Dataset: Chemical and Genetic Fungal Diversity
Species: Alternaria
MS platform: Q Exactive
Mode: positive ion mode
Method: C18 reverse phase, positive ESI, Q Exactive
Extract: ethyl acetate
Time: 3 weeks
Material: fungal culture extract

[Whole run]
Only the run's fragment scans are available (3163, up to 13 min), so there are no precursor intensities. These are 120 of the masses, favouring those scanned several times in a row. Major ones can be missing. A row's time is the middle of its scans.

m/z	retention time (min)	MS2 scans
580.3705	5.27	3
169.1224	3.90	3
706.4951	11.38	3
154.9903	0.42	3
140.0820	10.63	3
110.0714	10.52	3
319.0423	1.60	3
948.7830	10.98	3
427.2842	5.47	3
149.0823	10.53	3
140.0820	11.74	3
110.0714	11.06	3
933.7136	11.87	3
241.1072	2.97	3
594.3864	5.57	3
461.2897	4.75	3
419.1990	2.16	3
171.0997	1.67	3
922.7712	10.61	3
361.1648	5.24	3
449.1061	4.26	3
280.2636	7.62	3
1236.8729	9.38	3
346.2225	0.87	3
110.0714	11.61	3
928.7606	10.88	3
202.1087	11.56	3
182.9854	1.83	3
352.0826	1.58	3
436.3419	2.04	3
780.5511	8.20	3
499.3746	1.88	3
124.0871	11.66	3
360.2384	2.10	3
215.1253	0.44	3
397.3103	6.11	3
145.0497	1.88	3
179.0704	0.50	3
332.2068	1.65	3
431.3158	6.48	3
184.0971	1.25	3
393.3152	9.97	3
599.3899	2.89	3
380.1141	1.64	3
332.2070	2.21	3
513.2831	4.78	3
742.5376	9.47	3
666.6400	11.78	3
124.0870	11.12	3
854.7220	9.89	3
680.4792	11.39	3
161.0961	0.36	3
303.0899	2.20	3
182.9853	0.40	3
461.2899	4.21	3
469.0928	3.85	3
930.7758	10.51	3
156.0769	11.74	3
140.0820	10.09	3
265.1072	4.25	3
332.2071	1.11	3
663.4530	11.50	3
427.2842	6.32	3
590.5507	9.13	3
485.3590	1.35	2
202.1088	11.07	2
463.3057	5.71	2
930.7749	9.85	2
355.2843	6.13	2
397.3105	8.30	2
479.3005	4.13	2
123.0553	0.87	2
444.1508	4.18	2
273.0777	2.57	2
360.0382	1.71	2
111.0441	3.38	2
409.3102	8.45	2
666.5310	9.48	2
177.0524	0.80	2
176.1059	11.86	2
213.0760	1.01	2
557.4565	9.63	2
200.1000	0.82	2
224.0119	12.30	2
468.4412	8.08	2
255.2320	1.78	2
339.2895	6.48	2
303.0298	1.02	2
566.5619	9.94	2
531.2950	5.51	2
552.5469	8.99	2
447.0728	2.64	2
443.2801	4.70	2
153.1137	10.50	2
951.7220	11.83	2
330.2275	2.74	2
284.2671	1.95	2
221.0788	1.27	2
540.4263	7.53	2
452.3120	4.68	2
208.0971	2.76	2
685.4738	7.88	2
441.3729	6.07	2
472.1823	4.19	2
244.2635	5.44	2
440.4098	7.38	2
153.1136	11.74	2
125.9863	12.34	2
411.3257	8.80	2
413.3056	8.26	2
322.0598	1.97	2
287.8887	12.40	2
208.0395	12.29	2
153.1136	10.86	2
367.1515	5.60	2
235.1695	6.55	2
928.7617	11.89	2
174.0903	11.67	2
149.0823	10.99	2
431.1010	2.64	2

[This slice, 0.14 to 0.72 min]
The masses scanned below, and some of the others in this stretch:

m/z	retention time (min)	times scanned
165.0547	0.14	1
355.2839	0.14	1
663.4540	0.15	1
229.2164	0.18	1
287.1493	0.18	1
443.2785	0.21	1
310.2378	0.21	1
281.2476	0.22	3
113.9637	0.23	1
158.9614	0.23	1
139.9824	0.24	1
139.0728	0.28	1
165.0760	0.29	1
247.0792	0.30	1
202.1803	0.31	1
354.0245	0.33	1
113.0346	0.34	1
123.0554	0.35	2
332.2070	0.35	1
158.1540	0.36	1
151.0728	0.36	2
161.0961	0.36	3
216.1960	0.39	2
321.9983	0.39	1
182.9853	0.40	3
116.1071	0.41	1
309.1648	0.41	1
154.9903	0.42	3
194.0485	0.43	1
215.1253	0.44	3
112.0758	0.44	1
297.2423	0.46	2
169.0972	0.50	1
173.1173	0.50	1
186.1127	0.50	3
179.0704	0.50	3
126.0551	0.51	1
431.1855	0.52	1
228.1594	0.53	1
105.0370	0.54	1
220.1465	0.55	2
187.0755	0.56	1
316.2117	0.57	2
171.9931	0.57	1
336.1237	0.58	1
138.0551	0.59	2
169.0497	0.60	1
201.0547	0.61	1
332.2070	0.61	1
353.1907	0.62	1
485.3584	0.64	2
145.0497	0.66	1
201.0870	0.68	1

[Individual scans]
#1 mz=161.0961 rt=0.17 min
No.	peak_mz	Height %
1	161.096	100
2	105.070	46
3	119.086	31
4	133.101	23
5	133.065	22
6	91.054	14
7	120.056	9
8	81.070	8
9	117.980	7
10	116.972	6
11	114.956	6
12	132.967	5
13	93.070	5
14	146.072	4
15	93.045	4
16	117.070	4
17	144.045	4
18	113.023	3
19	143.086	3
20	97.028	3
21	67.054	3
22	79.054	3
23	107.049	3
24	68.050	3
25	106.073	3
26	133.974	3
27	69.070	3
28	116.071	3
Composition C11H13O+; not identified further.
Peak assignments: 67.054 C5H7+; 69.070 C5H9+; 79.054 C6H7+; 81.070 C6H9+; 91.054 C7H7+; 93.070 C7H9+; 105.070 C8H9+; 107.049 C7H7O+; 117.070 C9H9+; 119.086 C9H11+; 133.065 C9H9O+; 133.101 C10H13+; 143.086 C11H11+; 161.096 C11H13O+ precursor

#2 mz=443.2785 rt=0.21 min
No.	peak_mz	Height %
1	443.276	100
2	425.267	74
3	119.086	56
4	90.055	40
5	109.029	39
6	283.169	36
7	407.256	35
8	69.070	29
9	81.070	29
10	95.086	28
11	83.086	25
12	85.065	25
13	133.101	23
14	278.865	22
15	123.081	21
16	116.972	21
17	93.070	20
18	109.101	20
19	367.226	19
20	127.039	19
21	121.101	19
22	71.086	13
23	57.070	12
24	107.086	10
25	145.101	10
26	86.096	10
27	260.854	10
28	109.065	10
Mass differences fit H2O to 425.267, 2 H2O to 407.256. Low-mass fragments fit 145.101 C11H13+, 133.101 C10H13+, 127.039 C6H7O3+, 123.081 C8H11O+, 121.101 C9H13+, 119.086 C9H11+, 109.101 C8H13+, 109.065 C7H9O+, 109.029 C6H5O2+, 107.086 C8H11+, 95.086 C7H11+, 93.070 C7H9+, 90.055 C3H8NO2+, 86.096 C5H12N+, 85.065 C5H9O+, 83.086 C6H11+, 81.070 C6H9+, 71.086 C5H11+, 69.070 C5H9+, 57.070 C4H9+. Tentative formulas, best first: C22H40ClN4O3+, score 0.16.

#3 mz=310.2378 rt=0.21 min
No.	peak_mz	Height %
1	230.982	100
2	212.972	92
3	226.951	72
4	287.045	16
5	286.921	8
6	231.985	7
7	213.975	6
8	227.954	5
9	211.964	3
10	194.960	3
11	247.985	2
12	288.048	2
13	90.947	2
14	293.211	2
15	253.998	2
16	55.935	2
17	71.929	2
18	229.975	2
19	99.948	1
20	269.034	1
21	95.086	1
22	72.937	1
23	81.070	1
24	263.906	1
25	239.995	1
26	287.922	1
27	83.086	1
Composition C18H32NO3+; not identified further. This scan alone may not settle the call. Much of the strong signal is not assigned to this ion.

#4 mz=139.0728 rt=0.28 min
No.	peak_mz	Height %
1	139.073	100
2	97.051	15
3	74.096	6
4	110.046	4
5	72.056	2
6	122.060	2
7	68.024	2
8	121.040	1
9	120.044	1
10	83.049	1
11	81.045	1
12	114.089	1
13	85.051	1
Composition C4H7N6+; not identified further. Possibly formed in the source.

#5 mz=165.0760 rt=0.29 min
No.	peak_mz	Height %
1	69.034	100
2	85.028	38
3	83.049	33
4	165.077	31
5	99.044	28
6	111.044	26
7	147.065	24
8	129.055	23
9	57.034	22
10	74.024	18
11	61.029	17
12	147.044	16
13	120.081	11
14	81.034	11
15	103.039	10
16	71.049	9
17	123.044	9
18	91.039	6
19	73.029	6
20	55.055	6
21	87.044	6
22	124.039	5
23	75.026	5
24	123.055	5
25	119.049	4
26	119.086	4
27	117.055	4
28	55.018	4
Level 3: C6H14O6 | [M+H-H2O]+ | Mannitol or isomer | OCC(O)C(O)C(O)C(O)CO. Compound class: Organooxygen compounds.
Peak assignments: 55.018 C3H3O+; 55.055 C4H7+; 57.034 C3H5O+; 61.029 C2H5O2+; 69.034 C4H5O+; 71.049 C4H7O+; 73.029 C3H5O2+; 81.034 C5H5O+; 83.049 C5H7O+; 85.028 C4H5O2+; 87.044 C4H7O2+; 91.039 C3H7O3+; 99.044 C5H7O2+; 103.039 C4H7O3+; 111.044 C6H7O2+; 129.055 C6H9O3+; 147.065 C6H11O4+; 165.077 C6H13O5+ precursor

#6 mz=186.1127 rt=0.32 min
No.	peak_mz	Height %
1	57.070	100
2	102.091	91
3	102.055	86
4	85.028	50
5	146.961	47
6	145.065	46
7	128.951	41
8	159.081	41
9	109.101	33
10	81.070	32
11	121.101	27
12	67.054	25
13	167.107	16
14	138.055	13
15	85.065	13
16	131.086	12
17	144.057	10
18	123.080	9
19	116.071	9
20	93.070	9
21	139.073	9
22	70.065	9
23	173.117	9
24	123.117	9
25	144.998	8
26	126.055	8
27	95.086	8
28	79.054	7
Likely formula C9H15NO3 ([M+H]+, ion C9H16NO3+).
Ranked candidates for C9H15NO3 [M+H]+: CC(=O)CC(=O)NC(=O)CC(C)C (in silico), p=7%; 2-methyl-N-(3-oxobutanoyl)butanamide, CCC(C)C(=O)NC(=O)CC(C)=O, p=6%; N-(3-oxobutanoyl)pentanamide, CCCCC(=O)NC(=O)CC(C)=O, p=4%; something else, p=83%
Peak assignments: 57.070 C4H9+; 67.054 C5H7+; 70.065 C4H8N+; 79.054 C6H7+; 81.070 C6H9+; 85.028 C4H5O2+; 85.065 C5H9O+; 93.070 C7H9+; 95.086 C7H11+; 102.055 C4H8NO2+; 102.091 C5H12NO+; 109.101 C8H13+; 116.071 C5H10NO2+; 123.080 C8H11O+; 126.055 C6H8NO2+; 138.055 C7H8NO2+

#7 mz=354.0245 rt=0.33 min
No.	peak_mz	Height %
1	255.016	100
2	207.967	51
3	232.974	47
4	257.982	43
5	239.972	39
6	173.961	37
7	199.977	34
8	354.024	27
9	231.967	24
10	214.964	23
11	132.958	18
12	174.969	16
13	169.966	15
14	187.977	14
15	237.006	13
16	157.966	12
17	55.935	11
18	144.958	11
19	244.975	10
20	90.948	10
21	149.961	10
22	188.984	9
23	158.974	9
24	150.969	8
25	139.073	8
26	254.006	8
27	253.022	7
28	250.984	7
Reads as inorganic or metal-containing ion.

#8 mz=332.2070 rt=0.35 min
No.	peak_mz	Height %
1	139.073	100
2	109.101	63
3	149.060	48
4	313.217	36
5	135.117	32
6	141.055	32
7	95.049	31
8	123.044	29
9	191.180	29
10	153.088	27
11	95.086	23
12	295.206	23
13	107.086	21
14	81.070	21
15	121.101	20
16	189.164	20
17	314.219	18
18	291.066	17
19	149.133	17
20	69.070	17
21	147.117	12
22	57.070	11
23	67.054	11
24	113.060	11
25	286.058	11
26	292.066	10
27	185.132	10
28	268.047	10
Ion formula probably C16H30NO6+. This scan alone may not settle the call.
Peak assignments: 57.070 C4H9+; 67.054 C5H7+; 69.070 C5H9+; 81.070 C6H9+; 95.049 C6H7O+; 95.086 C7H11+; 107.086 C8H11+; 109.101 C8H13+; 113.060 C6H9O2+; 121.101 C9H13+; 123.044 C7H7O2+; 135.117 C10H15+; 141.055 C7H9O3+; 147.117 C11H15+; 149.060 C9H9O2+; 149.133 C11H17+; 185.132 C14H17+; 189.164 C14H21+; 191.180 C14H23+

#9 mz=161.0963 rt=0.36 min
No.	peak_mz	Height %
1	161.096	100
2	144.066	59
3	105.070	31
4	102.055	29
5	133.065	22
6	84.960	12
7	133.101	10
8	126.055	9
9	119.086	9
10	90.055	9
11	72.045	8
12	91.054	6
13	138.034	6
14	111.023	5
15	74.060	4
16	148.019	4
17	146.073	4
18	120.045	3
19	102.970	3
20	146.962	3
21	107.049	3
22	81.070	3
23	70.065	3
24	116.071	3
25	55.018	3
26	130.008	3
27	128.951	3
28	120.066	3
Ion formula probably C11H13O+.

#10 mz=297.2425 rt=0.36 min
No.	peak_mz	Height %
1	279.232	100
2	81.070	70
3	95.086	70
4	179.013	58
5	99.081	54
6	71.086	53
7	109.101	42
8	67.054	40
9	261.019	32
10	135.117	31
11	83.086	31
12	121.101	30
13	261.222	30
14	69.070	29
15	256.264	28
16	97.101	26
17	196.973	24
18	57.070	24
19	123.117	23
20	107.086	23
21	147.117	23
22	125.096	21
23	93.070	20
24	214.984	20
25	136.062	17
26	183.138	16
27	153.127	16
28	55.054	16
A weak lead: FA 18:2;O, C18H32O3, [M+H]+.
Peak assignments: 55.054 C4H7+; 57.070 C4H9+; 67.054 C5H7+; 69.070 C5H9+; 71.086 C5H11+; 81.070 C6H9+; 83.086 C6H11+; 93.070 C7H9+; 95.086 C7H11+; 97.101 C7H13+; 99.081 C6H11O+; 107.086 C8H11+; 109.101 C8H13+; 121.101 C9H13+; 123.117 C9H15+; 125.096 C8H13O+; 135.117 C10H15+; 147.117 C11H15+; 153.127 C10H17O+; 183.138 C11H19O2+; 261.222 C18H29O+; 279.232 C18H31O2+

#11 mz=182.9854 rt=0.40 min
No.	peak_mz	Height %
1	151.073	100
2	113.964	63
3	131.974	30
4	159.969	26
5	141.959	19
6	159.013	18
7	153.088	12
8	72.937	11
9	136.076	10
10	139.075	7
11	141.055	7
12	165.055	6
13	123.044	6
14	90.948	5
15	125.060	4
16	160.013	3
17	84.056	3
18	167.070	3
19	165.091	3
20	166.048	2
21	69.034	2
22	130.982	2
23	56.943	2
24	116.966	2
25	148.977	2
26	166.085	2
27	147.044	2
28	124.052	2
Probably not a sample metabolite as such: iron adduct ion, FeC5H7N2O2+.

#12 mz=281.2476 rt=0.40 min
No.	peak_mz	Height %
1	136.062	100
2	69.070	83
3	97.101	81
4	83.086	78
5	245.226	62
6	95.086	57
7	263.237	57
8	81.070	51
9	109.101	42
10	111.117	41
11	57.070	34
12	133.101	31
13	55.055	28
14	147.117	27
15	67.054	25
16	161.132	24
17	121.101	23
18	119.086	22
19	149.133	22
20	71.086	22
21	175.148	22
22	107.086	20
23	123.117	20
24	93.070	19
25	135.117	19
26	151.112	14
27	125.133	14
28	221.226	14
Composition C18H33O2+; not identified further. Likely class: Fatty Acyls.
Peak assignments: 55.055 C4H7+; 57.070 C4H9+; 67.054 C5H7+; 69.070 C5H9+; 71.086 C5H11+; 81.070 C6H9+; 83.086 C6H11+; 93.070 C7H9+; 95.086 C7H11+; 97.101 C7H13+; 107.086 C8H11+; 109.101 C8H13+; 111.117 C8H15+; 119.086 C9H11+; 121.101 C9H13+; 123.117 C9H15+; 125.133 C9H17+; 133.101 C10H13+; 135.117 C10H15+; 147.117 C11H15+; 149.133 C11H17+; 151.112 C10H15O+; 221.226 C16H29+; 245.226 C18H29+; 263.237 C18H31O+

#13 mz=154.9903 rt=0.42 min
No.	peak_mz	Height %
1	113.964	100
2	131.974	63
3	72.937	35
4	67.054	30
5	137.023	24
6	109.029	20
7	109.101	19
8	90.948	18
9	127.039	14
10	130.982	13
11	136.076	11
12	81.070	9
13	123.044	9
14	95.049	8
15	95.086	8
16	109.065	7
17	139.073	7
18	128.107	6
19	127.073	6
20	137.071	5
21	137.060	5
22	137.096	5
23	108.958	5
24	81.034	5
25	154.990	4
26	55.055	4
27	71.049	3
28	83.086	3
Probably not a sample metabolite as such: iron adduct ion, FeC4H7N2O+.

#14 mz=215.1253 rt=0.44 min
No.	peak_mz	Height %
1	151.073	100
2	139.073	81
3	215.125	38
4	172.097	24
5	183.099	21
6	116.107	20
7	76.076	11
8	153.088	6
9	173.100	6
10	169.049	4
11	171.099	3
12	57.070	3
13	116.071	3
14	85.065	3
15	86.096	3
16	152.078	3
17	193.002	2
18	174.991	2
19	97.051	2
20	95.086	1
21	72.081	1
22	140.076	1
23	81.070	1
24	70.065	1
[M+H]+ of C7H14N6O2; best candidate, uncertain: 2-N,4-N-bis(methoxymethyl)-1,3,5-triazine-2,4,6-triamine, COCNc1nc(N)nc(NCOC)n1. Likely class: Triazines.
Ranked candidates for C7H14N6O2 [M+H]+: 2-N,4-N-bis(methoxymethyl)-1,3,5-triazine-2,4,6-triamine, COCNc1nc(N)nc(NCOC)n1, p=67%; 2-N,2-N-bis(methoxymethyl)-1,3,5-triazine-2,4,6-triamine, COCN(COC)c1nc(N)nc(N)n1, p=10%; something else, p=23%
Peak assignments: 76.076 C3H10NO+; 183.099 C6H11N6O+; 215.125 C7H15N6O2+ precursor

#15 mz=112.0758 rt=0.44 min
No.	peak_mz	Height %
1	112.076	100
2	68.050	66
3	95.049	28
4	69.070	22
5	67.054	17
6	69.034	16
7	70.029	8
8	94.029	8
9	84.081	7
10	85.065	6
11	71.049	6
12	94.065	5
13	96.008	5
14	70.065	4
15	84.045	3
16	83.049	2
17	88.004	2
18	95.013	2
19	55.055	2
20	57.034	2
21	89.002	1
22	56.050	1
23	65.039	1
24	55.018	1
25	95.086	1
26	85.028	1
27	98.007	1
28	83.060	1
Composition C6H10NO+; not identified further.
Peak assignments: 67.054 C5H7+; 68.050 C4H6N+; 69.034 C4H5O+; 69.070 C5H9+; 70.029 C3H4NO+; 70.065 C4H8N+; 71.049 C4H7O+; 84.045 C4H6NO+; 84.081 C5H10N+; 85.065 C5H9O+; 94.065 C6H8N+; 95.049 C6H7O+; 112.076 C6H10NO+ precursor

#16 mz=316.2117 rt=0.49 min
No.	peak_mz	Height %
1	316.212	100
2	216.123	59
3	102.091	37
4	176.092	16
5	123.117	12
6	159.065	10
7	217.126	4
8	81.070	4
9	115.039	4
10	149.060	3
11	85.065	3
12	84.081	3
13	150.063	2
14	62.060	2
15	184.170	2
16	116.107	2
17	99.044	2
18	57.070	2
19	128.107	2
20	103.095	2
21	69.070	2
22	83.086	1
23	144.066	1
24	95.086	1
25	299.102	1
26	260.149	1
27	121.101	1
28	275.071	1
[M+H]+ of C16H29NO5; best candidate, uncertain: COC(=O)CCC(=O)OCCN1C(C)(C)CC(O)CC1(C)C.
Ranked candidates for C16H29NO5 [M+H]+: COC(=O)CCC(=O)OCCN1C(C)(C)CC(O)CC1(C)C, p=63%; C=C(CC(=O)OC)OOCCN1C(C)(C)CC(O)CC1(C)C, p=6%; COC(=O)CCC(=O)OCCN1C(C)(C)CCC(O)C1(C)C, p=3%; something else, p=28%
Peak assignments: 81.070 C6H9+; 84.081 C5H10N+; 85.065 C5H9O+; 102.091 C5H12NO+; 115.039 C5H7O3+; 123.117 C9H15+; 149.060 C9H9O2+; 159.065 C7H11O4+; 176.092 C7H14NO4+; 216.123 C10H18NO4+; 316.212 C16H30NO5+ precursor

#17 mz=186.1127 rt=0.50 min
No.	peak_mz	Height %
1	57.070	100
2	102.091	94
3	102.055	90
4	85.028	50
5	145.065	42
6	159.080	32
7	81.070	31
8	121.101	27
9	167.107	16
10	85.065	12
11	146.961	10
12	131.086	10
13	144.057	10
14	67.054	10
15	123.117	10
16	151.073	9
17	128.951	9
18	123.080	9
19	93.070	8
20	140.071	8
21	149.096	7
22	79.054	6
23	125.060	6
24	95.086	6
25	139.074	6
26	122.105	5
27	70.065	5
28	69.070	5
Likely formula C9H15NO3 ([M+H]+, ion C9H16NO3+).
Ranked candidates for C9H15NO3 [M+H]+: CC(=O)CC(=O)NC(=O)CC(C)C (in silico), p=7%; 2-methyl-N-(3-oxobutanoyl)butanamide, CCC(C)C(=O)NC(=O)CC(C)=O, p=6%; N-(3-oxobutanoyl)pentanamide, CCCCC(=O)NC(=O)CC(C)=O, p=4%; something else, p=83%
Peak assignments: 57.070 C4H9+; 67.054 C5H7+; 69.070 C5H9+; 70.065 C4H8N+; 79.054 C6H7+; 81.070 C6H9+; 85.028 C4H5O2+; 85.065 C5H9O+; 93.070 C7H9+; 95.086 C7H11+; 102.055 C4H8NO2+; 102.091 C5H12NO+; 123.080 C8H11O+; 125.060 C7H9O2+; 140.071 C7H10NO2+

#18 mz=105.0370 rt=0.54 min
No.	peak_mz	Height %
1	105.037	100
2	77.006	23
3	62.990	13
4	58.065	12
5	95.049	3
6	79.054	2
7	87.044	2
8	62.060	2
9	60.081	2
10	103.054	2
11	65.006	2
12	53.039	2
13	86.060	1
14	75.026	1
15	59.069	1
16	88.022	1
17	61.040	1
Likely formula C4H8OS ([M+H]+, ion C4H9OS+).
Ranked candidates for C4H8OS [M+H]+: tetrahydrothiophene 1-oxide, O=S1CCCC1, p=26%; something else, p=74%
Peak assignments: 53.039 C4H5+; 62.990 CH3OS+; 65.006 CH5OS+; 75.026 C3H7S+; 77.006 C2H5OS+; 105.037 C4H9OS+ precursor

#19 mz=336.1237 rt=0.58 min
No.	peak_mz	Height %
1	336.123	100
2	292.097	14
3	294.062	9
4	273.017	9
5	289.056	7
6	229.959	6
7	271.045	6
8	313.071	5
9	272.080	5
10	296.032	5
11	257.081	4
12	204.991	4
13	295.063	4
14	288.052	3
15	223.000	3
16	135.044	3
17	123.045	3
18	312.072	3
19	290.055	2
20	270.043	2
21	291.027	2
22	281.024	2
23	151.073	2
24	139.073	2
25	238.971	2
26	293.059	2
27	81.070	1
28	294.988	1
Low-mass fragments fit 81.070 C6H9+.

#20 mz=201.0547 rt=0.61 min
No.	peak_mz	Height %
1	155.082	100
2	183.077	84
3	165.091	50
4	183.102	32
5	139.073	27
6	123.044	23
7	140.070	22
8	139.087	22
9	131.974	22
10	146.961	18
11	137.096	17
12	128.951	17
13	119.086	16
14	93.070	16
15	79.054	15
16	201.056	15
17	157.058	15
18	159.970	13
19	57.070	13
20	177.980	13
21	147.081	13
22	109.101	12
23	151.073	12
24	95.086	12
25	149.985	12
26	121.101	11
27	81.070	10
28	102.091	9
Ion formula probably C12H9O3+. Much of the strong signal is not assigned to this ion.

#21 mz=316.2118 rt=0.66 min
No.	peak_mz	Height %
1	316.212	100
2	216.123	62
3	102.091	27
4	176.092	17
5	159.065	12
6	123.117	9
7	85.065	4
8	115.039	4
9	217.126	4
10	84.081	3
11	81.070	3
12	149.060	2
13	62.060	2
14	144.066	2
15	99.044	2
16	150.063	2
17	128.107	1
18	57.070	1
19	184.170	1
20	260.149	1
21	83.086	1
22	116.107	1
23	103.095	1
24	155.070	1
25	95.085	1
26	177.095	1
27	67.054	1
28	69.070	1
[M+H]+ of C16H29NO5; best candidate, uncertain: COC(=O)CCC(=O)OCCN1C(C)(C)CC(O)CC1(C)C.
Ranked candidates for C16H29NO5 [M+H]+: COC(=O)CCC(=O)OCCN1C(C)(C)CC(O)CC1(C)C, p=64%; C=C(CC(=O)OC)OOCCN1C(C)(C)CC(O)CC1(C)C, p=6%; COC(=O)CCC(=O)OCCN1C(C)(C)CCC(O)C1(C)C, p=3%; something else, p=27%
Peak assignments: 81.070 C6H9+; 84.081 C5H10N+; 85.065 C5H9O+; 102.091 C5H12NO+; 115.039 C5H7O3+; 123.117 C9H15+; 159.065 C7H11O4+; 176.092 C7H14NO4+; 216.123 C10H18NO4+; 316.212 C16H30NO5+ precursor

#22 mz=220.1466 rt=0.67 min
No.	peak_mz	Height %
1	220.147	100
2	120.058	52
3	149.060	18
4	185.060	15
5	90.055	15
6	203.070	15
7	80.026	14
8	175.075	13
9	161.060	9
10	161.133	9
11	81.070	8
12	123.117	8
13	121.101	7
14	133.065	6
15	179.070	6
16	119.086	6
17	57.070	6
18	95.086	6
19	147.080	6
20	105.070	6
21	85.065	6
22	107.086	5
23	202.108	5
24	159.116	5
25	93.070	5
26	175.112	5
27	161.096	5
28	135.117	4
Likely formula C11H22ClNO ([M+H]+, ion C11H23ClNO+). This scan alone may not settle the call.
Ranked candidates for C11H22ClNO [M+H]+: CC1(C)CC(O)CC(C)(C)N1CCCl (in silico), p=15%; something else, p=85%
Peak assignments: 57.070 C4H9+; 80.026 C2H7ClN+; 81.070 C6H9+; 85.065 C5H9O+; 93.070 C7H9+; 95.086 C7H11+; 107.086 C8H11+; 120.058 C5H11ClN+; 123.117 C9H15+; 220.147 C11H23ClNO+ precursor

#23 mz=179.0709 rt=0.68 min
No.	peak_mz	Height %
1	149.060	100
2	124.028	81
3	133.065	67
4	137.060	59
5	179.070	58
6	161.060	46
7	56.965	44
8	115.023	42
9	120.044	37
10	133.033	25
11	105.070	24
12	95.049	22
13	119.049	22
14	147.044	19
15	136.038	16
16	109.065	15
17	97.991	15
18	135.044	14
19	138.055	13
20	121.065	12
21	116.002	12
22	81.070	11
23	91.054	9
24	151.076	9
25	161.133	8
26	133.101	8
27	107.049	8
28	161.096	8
Likely formula C10H10O3 ([M+H]+, ion C10H11O3+).
Peak assignments: 81.070 C6H9+; 91.054 C7H7+; 95.049 C6H7O+; 105.070 C8H9+; 107.049 C7H7O+; 109.065 C7H9O+; 119.049 C8H7O+; 121.065 C8H9O+; 133.065 C9H9O+; 135.044 C8H7O2+; 137.060 C8H9O2+; 147.044 C9H7O2+; 149.060 C9H9O2+; 151.076 C9H11O2+; 161.060 C10H9O2+; 179.070 C10H11O3+ precursor

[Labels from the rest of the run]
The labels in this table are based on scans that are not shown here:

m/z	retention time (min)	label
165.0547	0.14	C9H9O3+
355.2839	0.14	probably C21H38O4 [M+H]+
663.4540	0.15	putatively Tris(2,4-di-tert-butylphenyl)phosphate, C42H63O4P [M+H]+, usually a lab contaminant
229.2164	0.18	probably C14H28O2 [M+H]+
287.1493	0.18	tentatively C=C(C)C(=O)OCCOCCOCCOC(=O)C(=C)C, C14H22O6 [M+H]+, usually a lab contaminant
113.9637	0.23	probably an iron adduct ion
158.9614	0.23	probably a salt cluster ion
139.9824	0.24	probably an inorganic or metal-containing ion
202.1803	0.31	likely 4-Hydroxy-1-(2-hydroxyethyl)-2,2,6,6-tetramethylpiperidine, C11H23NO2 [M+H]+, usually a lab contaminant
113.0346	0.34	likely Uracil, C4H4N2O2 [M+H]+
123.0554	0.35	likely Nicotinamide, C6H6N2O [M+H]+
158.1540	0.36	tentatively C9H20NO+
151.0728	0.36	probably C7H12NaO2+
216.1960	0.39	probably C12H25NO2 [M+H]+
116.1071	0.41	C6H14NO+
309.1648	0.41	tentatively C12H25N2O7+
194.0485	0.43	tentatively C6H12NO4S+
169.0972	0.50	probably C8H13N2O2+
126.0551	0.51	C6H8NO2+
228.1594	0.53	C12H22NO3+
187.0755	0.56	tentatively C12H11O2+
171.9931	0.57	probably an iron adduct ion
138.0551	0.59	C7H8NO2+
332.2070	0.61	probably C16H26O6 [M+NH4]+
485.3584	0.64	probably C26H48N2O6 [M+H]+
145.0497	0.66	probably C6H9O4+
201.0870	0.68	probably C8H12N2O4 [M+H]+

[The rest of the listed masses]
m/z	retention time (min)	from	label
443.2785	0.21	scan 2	no label
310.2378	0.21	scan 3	probably C18H32NO3+ (the spectrum may be mixed)
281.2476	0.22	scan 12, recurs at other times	C18H33O2+ (perhaps background, or a peak's tail)
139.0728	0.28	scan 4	C4H7N6+
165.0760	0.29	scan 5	tentatively Mannitol or an isomer, C6H14O6 [M+H-H2O]+
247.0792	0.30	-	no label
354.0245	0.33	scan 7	probably an inorganic or metal-containing ion
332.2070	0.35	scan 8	tentatively C16H30NO6+
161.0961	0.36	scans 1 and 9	C11H13O+
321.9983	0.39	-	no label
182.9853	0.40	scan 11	probably an iron adduct ion
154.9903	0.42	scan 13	probably an iron adduct ion
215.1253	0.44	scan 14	tentatively 2-N,4-N-bis(methoxymethyl)-1,3,5-triazine-2,4,6-triamine, C7H14N6O2 [M+H]+, usually a lab contaminant
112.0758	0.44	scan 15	C6H10NO+
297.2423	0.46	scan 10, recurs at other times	tentatively FA 18:2;O, C18H32O3 [M+H]+ (perhaps background, or a peak's tail)
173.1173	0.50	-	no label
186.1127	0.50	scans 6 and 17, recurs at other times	probably C9H15NO3 [M+H]+ (perhaps background, or a peak's tail)
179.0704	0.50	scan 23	probably C10H10O3 [M+H]+
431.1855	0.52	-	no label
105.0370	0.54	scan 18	probably C4H8OS [M+H]+
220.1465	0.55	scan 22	probably C11H22ClNO [M+H]+
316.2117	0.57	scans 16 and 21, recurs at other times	tentatively COC(=O)CCC(=O)OCCN1C(C)(C)CC(O)CC1(C)C, C16H29NO5 [M+H]+, usually a lab contaminant (perhaps background, or a peak's tail)
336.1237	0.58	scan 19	no label
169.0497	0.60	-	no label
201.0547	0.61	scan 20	tentatively C12H9O3+ (the spectrum may be mixed)
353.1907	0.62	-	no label